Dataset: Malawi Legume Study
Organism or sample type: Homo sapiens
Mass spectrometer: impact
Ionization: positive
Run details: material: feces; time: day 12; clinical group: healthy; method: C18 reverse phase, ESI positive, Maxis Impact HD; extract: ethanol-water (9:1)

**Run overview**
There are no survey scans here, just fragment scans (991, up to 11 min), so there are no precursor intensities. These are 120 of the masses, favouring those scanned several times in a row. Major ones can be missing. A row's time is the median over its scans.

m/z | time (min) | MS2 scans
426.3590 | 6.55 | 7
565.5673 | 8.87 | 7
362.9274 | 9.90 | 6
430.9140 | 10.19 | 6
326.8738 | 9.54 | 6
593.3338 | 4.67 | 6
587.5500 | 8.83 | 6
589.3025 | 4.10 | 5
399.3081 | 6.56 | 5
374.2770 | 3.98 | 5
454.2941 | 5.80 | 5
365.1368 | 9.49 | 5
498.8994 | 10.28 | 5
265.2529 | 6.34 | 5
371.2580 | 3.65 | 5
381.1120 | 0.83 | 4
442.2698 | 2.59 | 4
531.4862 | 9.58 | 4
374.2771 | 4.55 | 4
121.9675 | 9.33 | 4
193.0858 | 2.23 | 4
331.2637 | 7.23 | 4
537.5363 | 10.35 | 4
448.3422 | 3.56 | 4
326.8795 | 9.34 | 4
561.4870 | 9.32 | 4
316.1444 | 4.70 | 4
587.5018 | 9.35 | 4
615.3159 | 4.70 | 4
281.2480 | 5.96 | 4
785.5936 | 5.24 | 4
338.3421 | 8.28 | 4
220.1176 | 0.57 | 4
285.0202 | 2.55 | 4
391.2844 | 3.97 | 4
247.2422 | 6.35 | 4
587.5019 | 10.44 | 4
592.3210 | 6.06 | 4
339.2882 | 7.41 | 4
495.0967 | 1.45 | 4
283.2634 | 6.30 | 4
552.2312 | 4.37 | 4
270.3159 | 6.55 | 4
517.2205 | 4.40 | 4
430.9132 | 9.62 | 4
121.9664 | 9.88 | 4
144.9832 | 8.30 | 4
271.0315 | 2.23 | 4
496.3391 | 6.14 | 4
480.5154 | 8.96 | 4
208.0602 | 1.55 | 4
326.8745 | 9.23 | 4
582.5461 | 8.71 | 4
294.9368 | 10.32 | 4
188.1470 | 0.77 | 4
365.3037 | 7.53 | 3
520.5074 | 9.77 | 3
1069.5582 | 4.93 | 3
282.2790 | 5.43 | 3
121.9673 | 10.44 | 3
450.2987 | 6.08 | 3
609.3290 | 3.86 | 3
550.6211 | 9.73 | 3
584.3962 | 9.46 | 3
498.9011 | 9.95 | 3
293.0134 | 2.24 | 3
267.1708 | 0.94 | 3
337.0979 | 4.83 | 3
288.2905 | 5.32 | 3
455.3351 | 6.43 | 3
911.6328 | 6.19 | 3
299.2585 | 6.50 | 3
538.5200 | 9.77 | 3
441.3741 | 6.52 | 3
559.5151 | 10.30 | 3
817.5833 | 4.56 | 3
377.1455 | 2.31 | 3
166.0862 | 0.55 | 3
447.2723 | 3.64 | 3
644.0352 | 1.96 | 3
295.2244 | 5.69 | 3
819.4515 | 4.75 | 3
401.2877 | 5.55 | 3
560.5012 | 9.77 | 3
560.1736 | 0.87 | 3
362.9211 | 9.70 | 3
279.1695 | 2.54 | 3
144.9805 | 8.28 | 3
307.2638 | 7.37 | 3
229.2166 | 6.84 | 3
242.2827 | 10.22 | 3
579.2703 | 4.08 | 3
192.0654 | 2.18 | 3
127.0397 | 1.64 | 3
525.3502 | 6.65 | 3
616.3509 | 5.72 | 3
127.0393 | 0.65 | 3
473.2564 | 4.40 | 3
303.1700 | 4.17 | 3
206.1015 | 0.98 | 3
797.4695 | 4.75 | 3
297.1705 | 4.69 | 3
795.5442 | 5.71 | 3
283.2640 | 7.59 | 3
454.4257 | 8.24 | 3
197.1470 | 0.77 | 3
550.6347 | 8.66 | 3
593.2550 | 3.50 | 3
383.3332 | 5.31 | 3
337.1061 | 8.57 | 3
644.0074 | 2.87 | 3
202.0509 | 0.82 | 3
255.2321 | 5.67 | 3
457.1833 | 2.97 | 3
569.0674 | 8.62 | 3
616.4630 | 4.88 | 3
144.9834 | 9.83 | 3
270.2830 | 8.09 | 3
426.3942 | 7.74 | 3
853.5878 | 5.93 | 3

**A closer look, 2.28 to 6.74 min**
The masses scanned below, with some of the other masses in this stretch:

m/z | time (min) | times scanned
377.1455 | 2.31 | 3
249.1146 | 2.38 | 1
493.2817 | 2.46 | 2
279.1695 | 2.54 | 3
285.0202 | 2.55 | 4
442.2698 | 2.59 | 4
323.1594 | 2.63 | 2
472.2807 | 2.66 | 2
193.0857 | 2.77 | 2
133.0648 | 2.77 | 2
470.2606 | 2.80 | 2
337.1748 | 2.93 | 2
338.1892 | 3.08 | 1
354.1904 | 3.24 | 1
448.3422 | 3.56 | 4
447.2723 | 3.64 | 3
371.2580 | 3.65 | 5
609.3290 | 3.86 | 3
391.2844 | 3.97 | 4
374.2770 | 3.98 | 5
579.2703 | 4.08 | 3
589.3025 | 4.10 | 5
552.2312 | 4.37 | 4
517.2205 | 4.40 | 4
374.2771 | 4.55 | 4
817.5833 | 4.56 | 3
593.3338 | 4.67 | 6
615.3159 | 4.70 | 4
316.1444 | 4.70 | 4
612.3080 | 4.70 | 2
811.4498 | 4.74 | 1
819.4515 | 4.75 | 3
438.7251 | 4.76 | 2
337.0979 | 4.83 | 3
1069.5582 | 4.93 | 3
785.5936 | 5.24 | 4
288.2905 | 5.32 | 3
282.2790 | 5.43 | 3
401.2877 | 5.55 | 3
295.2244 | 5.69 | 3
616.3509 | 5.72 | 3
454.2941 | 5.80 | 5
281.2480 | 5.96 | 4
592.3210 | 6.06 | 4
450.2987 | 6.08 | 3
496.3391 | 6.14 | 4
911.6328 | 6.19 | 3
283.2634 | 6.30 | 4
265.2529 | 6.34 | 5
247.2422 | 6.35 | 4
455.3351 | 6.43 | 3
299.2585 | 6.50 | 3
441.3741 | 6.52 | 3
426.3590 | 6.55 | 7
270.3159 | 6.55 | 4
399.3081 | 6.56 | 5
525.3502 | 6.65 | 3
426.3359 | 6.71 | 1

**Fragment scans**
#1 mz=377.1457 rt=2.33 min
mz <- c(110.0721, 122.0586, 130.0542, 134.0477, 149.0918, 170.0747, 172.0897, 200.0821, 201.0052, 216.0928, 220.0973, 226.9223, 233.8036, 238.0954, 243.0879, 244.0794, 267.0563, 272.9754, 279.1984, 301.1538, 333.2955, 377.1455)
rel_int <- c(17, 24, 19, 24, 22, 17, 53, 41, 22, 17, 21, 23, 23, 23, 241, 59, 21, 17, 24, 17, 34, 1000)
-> Tentatively Riboflavin, Cc1cc2nc3c(=O)[nH]c(=O)nc-3n(CC(O)C(O)C(O)CO)c2cc1C (C17H20N4O6, [M+H]+). (p = 0.56). Class: Pteridines and derivatives.
Ranked candidates for C17H20N4O6 [M+H]+:
- 56% Riboflavin, Cc1cc2nc3c(=O)[nH]c(=O)nc-3n(CC(O)C(O)C(O)CO)c2cc1C
- 14% Cc1ccc2c(nc3c(=O)[nH]c(=O)nc-3n2CC(O)C(O)C(O)CO)c1C
- 3% Cc1cc2nc3[nH]c(=O)n(CC(O)C(O)C(O)CO)c(=O)c3nc2cc1C
- 27% not listed
Peak assignments:
- 110.0721 C5H8N3+
- 149.0918 C5H13N2O3+
- 200.0821 C11H10N3O+ loss of C6H11NO5
- 220.0973 C12H14NO3+ loss of C5H7N3O3
- 243.0879 C12H11N4O2+ loss of C5H10O4
- 244.0794 C8H12N4O5+•
- 377.1455 C17H21N4O6+ (precursor)

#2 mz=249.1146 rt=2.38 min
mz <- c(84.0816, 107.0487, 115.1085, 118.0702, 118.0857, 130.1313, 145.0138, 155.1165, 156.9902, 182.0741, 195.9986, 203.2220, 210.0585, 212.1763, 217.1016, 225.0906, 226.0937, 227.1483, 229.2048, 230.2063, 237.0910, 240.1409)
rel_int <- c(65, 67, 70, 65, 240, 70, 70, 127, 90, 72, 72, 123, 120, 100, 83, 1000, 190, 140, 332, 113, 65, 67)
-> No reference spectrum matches. No formula scored well.

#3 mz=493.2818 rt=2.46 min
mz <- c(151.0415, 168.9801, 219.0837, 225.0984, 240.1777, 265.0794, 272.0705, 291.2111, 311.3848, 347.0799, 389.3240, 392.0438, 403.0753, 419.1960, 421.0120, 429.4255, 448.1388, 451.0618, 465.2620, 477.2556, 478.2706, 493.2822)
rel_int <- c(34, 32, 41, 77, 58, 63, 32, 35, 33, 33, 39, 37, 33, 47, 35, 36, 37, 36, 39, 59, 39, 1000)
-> Composition C28H37N4O4+; not identified further. A better scan would help confirm this.

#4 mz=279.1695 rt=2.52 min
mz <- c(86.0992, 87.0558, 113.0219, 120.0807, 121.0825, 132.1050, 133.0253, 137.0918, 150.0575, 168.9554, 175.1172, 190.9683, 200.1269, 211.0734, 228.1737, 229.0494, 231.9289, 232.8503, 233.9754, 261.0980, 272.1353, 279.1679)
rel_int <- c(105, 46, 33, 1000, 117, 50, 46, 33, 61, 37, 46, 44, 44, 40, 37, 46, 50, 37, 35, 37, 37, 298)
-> [M+H]+ of C15H22N2O3; a weak lead is H-Leu-Phe-OH, CC(C)CC(N)C(=O)NC(Cc1ccccc1)C(=O)O or something close to it. (p = 0.55). Class: Carboxylic acids and derivatives. A better scan would help confirm this.
Ranked candidates for C15H22N2O3 [M+H]+:
- 19% H-Leu-Phe-OH, CC(C)CC(N)C(=O)NC(Cc1ccccc1)C(=O)O
- 5% H-Ile-Phe, CCC(C)C(N)C(=O)NC(Cc1ccccc1)C(=O)O
- 76% not listed
Peak assignments:
- 87.0558 C3H7N2O+ loss of C12H16O2
- 120.0807 C8H10N+ loss of C7H13NO3
- 279.1679 C15H23N2O3+ (precursor)

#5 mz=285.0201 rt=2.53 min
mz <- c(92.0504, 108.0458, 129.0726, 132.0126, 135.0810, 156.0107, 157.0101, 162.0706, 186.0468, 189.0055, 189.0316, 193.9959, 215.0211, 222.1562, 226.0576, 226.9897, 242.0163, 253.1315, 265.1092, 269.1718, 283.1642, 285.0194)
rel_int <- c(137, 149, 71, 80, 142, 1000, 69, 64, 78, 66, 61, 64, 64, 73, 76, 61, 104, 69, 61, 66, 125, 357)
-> Tentatively Sulfachloropyridazine, Nc1ccc(S(=O)(=O)Nc2ccc(Cl)nn2)cc1 (C10H9ClN4O2S, [M+H]+). (p = 0.56). Class: Benzene and substituted derivatives.
Ranked candidates for C10H9ClN4O2S [M+H]+:
- 56% Sulfachloropyridazine, Nc1ccc(S(=O)(=O)Nc2ccc(Cl)nn2)cc1
- 28% Sulfaclozine, Nc1ccc(S(=O)(=O)Nc2cncc(Cl)n2)cc1
- 16% not listed
Peak assignments:
- 92.0504 C6H6N+ loss of C4H4ClN3O2S
- 156.0107 C6H6NO2S+ loss of C4H4ClN3
- 285.0194 C10H10ClN4O2S+ (precursor)

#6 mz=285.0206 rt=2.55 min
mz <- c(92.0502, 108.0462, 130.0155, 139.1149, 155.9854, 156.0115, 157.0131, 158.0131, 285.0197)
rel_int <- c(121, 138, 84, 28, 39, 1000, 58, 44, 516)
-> Likely Sulfachloropyridazine, Nc1ccc(S(=O)(=O)Nc2ccc(Cl)nn2)cc1 (C10H9ClN4O2S, [M+H]+). (p = 0.88). Class: Benzene and substituted derivatives.
Ranked candidates for C10H9ClN4O2S [M+H]+:
- 88% Sulfachloropyridazine, Nc1ccc(S(=O)(=O)Nc2ccc(Cl)nn2)cc1
- 4% Sulfaclozine, Nc1ccc(S(=O)(=O)Nc2cncc(Cl)n2)cc1
- 8% not listed
Peak assignments:
- 92.0502 C6H6N+ (*c1ccc(N)cc1)
- 156.0115 C6H6NO2S+ (*S(=O)(=O)c1ccc(N)cc1)
- 285.0197 C10H10ClN4O2S+ (precursor)

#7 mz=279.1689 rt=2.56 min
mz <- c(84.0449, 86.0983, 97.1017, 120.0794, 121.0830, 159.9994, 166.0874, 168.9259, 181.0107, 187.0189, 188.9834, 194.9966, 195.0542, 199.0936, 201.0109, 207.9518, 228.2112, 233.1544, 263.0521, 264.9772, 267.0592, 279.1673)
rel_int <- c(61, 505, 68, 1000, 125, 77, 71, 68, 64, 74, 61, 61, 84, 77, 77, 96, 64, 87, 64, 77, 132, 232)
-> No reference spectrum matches. No formula scored well. Low-mass fragments fit 97.1017 C7H13+, 84.0449 C4H6NO+.

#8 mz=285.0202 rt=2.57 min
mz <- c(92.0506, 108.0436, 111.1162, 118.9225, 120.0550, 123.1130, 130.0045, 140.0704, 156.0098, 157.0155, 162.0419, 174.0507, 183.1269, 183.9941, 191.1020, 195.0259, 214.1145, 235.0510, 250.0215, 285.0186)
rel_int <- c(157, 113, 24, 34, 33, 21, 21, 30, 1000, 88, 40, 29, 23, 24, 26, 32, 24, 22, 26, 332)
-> Likely Sulfachloropyridazine, Nc1ccc(S(=O)(=O)Nc2ccc(Cl)nn2)cc1 (C10H9ClN4O2S, [M+H]+). (p = 0.73). Class: Benzene and substituted derivatives.
Ranked candidates for C10H9ClN4O2S [M+H]+:
- 73% Sulfachloropyridazine, Nc1ccc(S(=O)(=O)Nc2ccc(Cl)nn2)cc1
- 9% Sulfaclozine, Nc1ccc(S(=O)(=O)Nc2cncc(Cl)n2)cc1
- 18% not listed
Peak assignments:
- 108.0436 C6H6NO+ loss of C4H4ClN3OS
- 156.0098 C4H4N4OS+•
- 285.0186 C10H10ClN4O2S+ (precursor)

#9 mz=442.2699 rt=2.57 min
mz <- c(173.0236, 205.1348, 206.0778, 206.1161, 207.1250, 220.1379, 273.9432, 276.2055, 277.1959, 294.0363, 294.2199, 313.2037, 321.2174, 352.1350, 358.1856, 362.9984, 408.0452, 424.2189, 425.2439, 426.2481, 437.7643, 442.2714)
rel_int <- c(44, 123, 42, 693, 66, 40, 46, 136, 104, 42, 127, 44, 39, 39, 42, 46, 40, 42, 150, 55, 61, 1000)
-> Tentative composition C25H36N3O4+.

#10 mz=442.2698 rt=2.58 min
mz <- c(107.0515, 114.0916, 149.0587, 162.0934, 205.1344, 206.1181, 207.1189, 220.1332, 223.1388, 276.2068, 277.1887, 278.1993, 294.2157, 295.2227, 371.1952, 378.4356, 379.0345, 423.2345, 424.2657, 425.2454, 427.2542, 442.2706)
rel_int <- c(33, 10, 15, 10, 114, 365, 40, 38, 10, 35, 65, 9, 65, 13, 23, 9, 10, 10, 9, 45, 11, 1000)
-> C25H36N3O4+; most likely C25H35N3O4 as [M+H]+. No structure assigned. (p = 0.86). Class: Phenols.
Ranked candidates for C25H35N3O4 [M+H]+:
- 11% NCCCCN(CCCNC(=O)CCc1ccc(O)cc1)C(=O)CCc1ccc(O)cc1 (in silico)
- 5% O=C(CCc1ccc(O)cc1)NCCCCNCCCNC(=O)CCc1ccc(O)cc1 (in silico)
- 84% not listed
Peak assignments:
- 205.1344 C12H17N2O+
- 206.1181 C12H16NO2+
- 220.1332 C13H18NO2+
- 276.2068 C16H26N3O+ loss of C9H10O3
- 371.1952 C21H27N2O4+ loss of C4H9N
- 425.2454 C25H33N2O4+ loss of NH3
- 442.2706 C25H36N3O4+ (precursor)

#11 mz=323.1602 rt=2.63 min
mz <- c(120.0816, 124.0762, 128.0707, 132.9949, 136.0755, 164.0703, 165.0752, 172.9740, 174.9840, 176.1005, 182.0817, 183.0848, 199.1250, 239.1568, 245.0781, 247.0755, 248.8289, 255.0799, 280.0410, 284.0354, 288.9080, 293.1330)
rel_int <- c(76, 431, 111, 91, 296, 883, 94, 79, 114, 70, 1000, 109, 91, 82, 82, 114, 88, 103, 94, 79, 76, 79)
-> C16H23N2O5+; most likely C16H22N2O5 as [M+H]+. No structure assigned. (p = 0.71).
Peak assignments:
- 120.0816 C8H10N+
- 124.0762 C7H10NO+ loss of C9H13NO4
- 128.0707 C6H10NO2+ loss of C10H13NO3
- 136.0755 C8H10NO+ loss of C8H13NO4
- 164.0703 C9H10NO2+ loss of C7H13NO3
- 182.0817 C9H12NO3+ loss of C7H11NO2

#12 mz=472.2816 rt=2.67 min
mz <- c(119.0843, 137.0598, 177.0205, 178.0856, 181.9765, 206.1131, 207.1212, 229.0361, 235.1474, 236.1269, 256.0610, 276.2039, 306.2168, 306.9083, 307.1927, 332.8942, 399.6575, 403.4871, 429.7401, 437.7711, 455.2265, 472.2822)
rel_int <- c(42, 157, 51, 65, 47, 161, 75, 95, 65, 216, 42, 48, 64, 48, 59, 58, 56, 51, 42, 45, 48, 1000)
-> Tentative composition C26H38N3O5+. A better scan would help confirm this.

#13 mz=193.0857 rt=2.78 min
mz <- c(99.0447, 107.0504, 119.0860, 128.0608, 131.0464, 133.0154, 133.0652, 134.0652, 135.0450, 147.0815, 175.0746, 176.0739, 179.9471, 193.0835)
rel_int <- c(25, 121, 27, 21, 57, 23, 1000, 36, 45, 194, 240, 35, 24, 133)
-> C11H13O3+; most likely C11H12O3 as [M+H]+. No structure assigned. A better scan would help confirm this. (p = 0.74).
Peak assignments:
- 133.0652 C9H9O+ loss of C2H4O2
- 135.0450 C8H7O2+ loss of C3H6O
- 175.0746 C11H11O2+ loss of H2O

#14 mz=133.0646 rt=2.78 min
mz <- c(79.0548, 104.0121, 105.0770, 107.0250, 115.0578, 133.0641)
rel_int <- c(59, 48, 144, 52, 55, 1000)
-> Tentative composition C9H9O+.

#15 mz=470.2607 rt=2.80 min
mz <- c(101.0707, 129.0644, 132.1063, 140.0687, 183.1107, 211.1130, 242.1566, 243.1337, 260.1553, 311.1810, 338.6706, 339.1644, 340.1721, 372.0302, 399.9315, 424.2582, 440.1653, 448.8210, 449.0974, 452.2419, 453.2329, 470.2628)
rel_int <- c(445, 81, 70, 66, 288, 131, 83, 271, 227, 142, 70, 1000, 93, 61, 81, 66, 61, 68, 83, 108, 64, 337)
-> Tentative composition C21H36N5O7+. A better scan would help confirm this. (p = 0.79).
Peak assignments:
- 101.0707 C4H9N2O+
- 183.1107 C7H13N5O+•
- 243.1337 C11H19N2O4+
- 311.1810 C12H27N2O7+ loss of C9H9N3
- 453.2329 C21H33N4O7+ loss of NH3
- 470.2628 C21H36N5O7+ (precursor)

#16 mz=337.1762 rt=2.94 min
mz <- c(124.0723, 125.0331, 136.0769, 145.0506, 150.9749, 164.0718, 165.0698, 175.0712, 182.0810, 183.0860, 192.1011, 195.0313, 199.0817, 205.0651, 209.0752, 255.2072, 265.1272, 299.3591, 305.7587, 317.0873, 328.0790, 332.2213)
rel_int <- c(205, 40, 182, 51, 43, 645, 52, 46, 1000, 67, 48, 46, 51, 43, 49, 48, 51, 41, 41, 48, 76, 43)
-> Tentative composition C17H25N2O5+. A better scan would help confirm this.

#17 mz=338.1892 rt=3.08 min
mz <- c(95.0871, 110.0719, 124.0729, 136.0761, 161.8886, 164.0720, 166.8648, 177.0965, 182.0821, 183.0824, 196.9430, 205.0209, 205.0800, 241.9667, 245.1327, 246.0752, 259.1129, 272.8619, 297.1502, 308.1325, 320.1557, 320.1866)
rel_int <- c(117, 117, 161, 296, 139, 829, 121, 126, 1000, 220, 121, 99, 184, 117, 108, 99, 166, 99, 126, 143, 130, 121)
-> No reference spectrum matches. No formula scored well. Low-mass fragments fit 136.0761 C8H10NO+. Often a marker: 136.0761 (tyrosine immonium); isomers are possible.

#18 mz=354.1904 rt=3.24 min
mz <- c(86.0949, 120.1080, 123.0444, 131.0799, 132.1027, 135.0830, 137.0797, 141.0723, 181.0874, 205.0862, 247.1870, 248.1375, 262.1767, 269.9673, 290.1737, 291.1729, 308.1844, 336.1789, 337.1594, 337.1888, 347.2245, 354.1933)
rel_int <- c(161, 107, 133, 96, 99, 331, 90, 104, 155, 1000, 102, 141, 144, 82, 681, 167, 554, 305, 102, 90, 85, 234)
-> Composition C18H28NO6+; not identified further.

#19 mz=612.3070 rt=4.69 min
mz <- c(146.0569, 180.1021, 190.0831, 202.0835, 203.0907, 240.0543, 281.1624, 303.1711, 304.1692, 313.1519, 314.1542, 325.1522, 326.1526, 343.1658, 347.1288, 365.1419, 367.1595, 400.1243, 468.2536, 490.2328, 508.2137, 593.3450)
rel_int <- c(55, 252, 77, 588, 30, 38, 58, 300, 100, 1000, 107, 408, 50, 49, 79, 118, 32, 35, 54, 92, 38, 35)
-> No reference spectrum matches. Formula candidates: C36H42N3O6+, score 0.14.

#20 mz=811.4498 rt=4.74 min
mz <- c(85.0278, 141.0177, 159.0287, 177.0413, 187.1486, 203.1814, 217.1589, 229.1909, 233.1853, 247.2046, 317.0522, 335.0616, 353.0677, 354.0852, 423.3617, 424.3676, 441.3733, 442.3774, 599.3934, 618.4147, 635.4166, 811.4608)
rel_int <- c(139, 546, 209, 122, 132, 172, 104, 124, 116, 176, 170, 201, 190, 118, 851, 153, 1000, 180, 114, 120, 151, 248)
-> Tentative composition C42H67O15+. (p = 0.57).
Ranked candidates for C42H66O15 [M+H]+:
- 20% CC1(C)CC(O)C2(C)CCC3(C)C(=CCC4C5(C)CCC(OC6OC(C(=O)O)C(O)C(O)C6OC6OC(C(=O)O)C(O)C(O)C6O)C(C)(CO)C5CCC43C)C2C1
- 80% not listed
Peak assignments:
- 85.0278 C4H5O2+
- 141.0177 C6H5O4+
- 159.0287 C6H7O5+
- 187.1486 C14H19+
- 217.1589 C15H21O+
- 335.0616 C12H15O11+
- 423.3617 C30H47O+
- 441.3733 C30H49O2+
- 599.3934 C36H55O7+
- 618.4147 C36H58O8+•
- 635.4166 C36H59O9+ loss of C6H8O6

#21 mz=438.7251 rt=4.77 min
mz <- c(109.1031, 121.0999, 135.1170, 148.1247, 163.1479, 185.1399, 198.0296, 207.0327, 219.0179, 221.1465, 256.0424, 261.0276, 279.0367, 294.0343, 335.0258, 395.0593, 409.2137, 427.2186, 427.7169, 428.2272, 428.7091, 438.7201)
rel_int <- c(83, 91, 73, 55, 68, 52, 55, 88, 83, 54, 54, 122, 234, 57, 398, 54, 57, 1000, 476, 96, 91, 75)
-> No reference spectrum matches. No formula scored well. Low-mass fragments fit 163.1479 C12H19+, 135.1170 C10H15+.

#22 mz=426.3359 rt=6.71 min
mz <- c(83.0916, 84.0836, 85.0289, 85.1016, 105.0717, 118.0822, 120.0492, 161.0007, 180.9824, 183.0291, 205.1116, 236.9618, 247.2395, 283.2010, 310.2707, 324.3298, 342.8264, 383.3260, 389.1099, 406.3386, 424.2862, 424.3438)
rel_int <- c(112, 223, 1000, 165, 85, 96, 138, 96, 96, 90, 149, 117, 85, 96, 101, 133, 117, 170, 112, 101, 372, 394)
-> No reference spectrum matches. No formula scored well. Low-mass fragments fit 85.1016 C6H13+, 85.0289 C4H5O2+.

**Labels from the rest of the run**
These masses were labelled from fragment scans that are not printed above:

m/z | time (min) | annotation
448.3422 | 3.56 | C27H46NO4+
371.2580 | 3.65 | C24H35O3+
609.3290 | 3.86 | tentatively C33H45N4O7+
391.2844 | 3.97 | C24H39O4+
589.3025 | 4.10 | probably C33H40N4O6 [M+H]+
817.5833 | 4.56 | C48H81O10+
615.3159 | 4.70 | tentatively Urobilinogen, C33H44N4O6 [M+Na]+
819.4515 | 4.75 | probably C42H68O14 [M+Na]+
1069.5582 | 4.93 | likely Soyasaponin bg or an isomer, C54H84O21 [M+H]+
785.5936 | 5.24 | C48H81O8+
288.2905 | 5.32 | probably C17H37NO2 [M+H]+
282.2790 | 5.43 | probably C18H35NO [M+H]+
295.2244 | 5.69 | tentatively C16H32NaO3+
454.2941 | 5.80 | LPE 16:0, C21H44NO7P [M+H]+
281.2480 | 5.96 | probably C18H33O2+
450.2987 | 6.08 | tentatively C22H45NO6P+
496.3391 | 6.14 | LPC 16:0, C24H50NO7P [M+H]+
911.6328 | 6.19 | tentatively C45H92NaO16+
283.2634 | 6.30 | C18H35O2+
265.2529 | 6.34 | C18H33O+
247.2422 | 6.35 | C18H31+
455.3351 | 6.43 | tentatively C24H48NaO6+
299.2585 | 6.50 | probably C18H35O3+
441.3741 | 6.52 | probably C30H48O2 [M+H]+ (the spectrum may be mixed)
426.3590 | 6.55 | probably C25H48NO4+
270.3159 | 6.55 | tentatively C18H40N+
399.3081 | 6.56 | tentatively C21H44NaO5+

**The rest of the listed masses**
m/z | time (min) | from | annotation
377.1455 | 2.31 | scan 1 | tentatively Riboflavin, C17H20N4O6 [M+H]+
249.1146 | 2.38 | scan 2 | unknown
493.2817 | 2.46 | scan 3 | probably C28H37N4O4+
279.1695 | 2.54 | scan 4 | tentatively H-Leu-Phe-OH or an isomer, C15H22N2O3 [M+H]+
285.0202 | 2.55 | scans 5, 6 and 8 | likely Sulfachloropyridazine, C10H9ClN4O2S [M+H]+, often an added standard
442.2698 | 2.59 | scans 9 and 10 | probably C25H35N3O4 [M+H]+
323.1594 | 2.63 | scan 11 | probably C16H22N2O5 [M+H]+
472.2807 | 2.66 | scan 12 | tentatively C26H38N3O5+
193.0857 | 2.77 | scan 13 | probably C11H12O3 [M+H]+
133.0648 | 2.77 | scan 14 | tentatively C9H9O+
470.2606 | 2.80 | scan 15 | tentatively C21H36N5O7+
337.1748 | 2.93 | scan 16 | tentatively C17H25N2O5+
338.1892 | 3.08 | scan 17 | unknown
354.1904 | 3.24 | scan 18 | probably C18H28NO6+
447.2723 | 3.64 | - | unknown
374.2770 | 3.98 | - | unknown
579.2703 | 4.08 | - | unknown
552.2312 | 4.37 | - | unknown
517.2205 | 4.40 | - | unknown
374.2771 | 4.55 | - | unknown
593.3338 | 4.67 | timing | probably [M+H]+ of the molecule that gives 615.3159 (tentatively Urobilinogen)
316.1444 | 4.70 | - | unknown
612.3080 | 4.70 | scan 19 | unknown
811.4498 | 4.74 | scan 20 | tentatively C42H67O15+
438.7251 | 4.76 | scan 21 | unknown
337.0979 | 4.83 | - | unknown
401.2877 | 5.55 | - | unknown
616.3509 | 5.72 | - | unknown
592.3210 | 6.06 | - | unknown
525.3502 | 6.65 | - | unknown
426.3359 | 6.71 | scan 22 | unknown

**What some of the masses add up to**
- At 4.70 min, 2 masses probably come from one molecule, tentatively Urobilinogen (C33H44N4O6): 615.3159 [M+Na]+ and 593.3338 [M+H]+.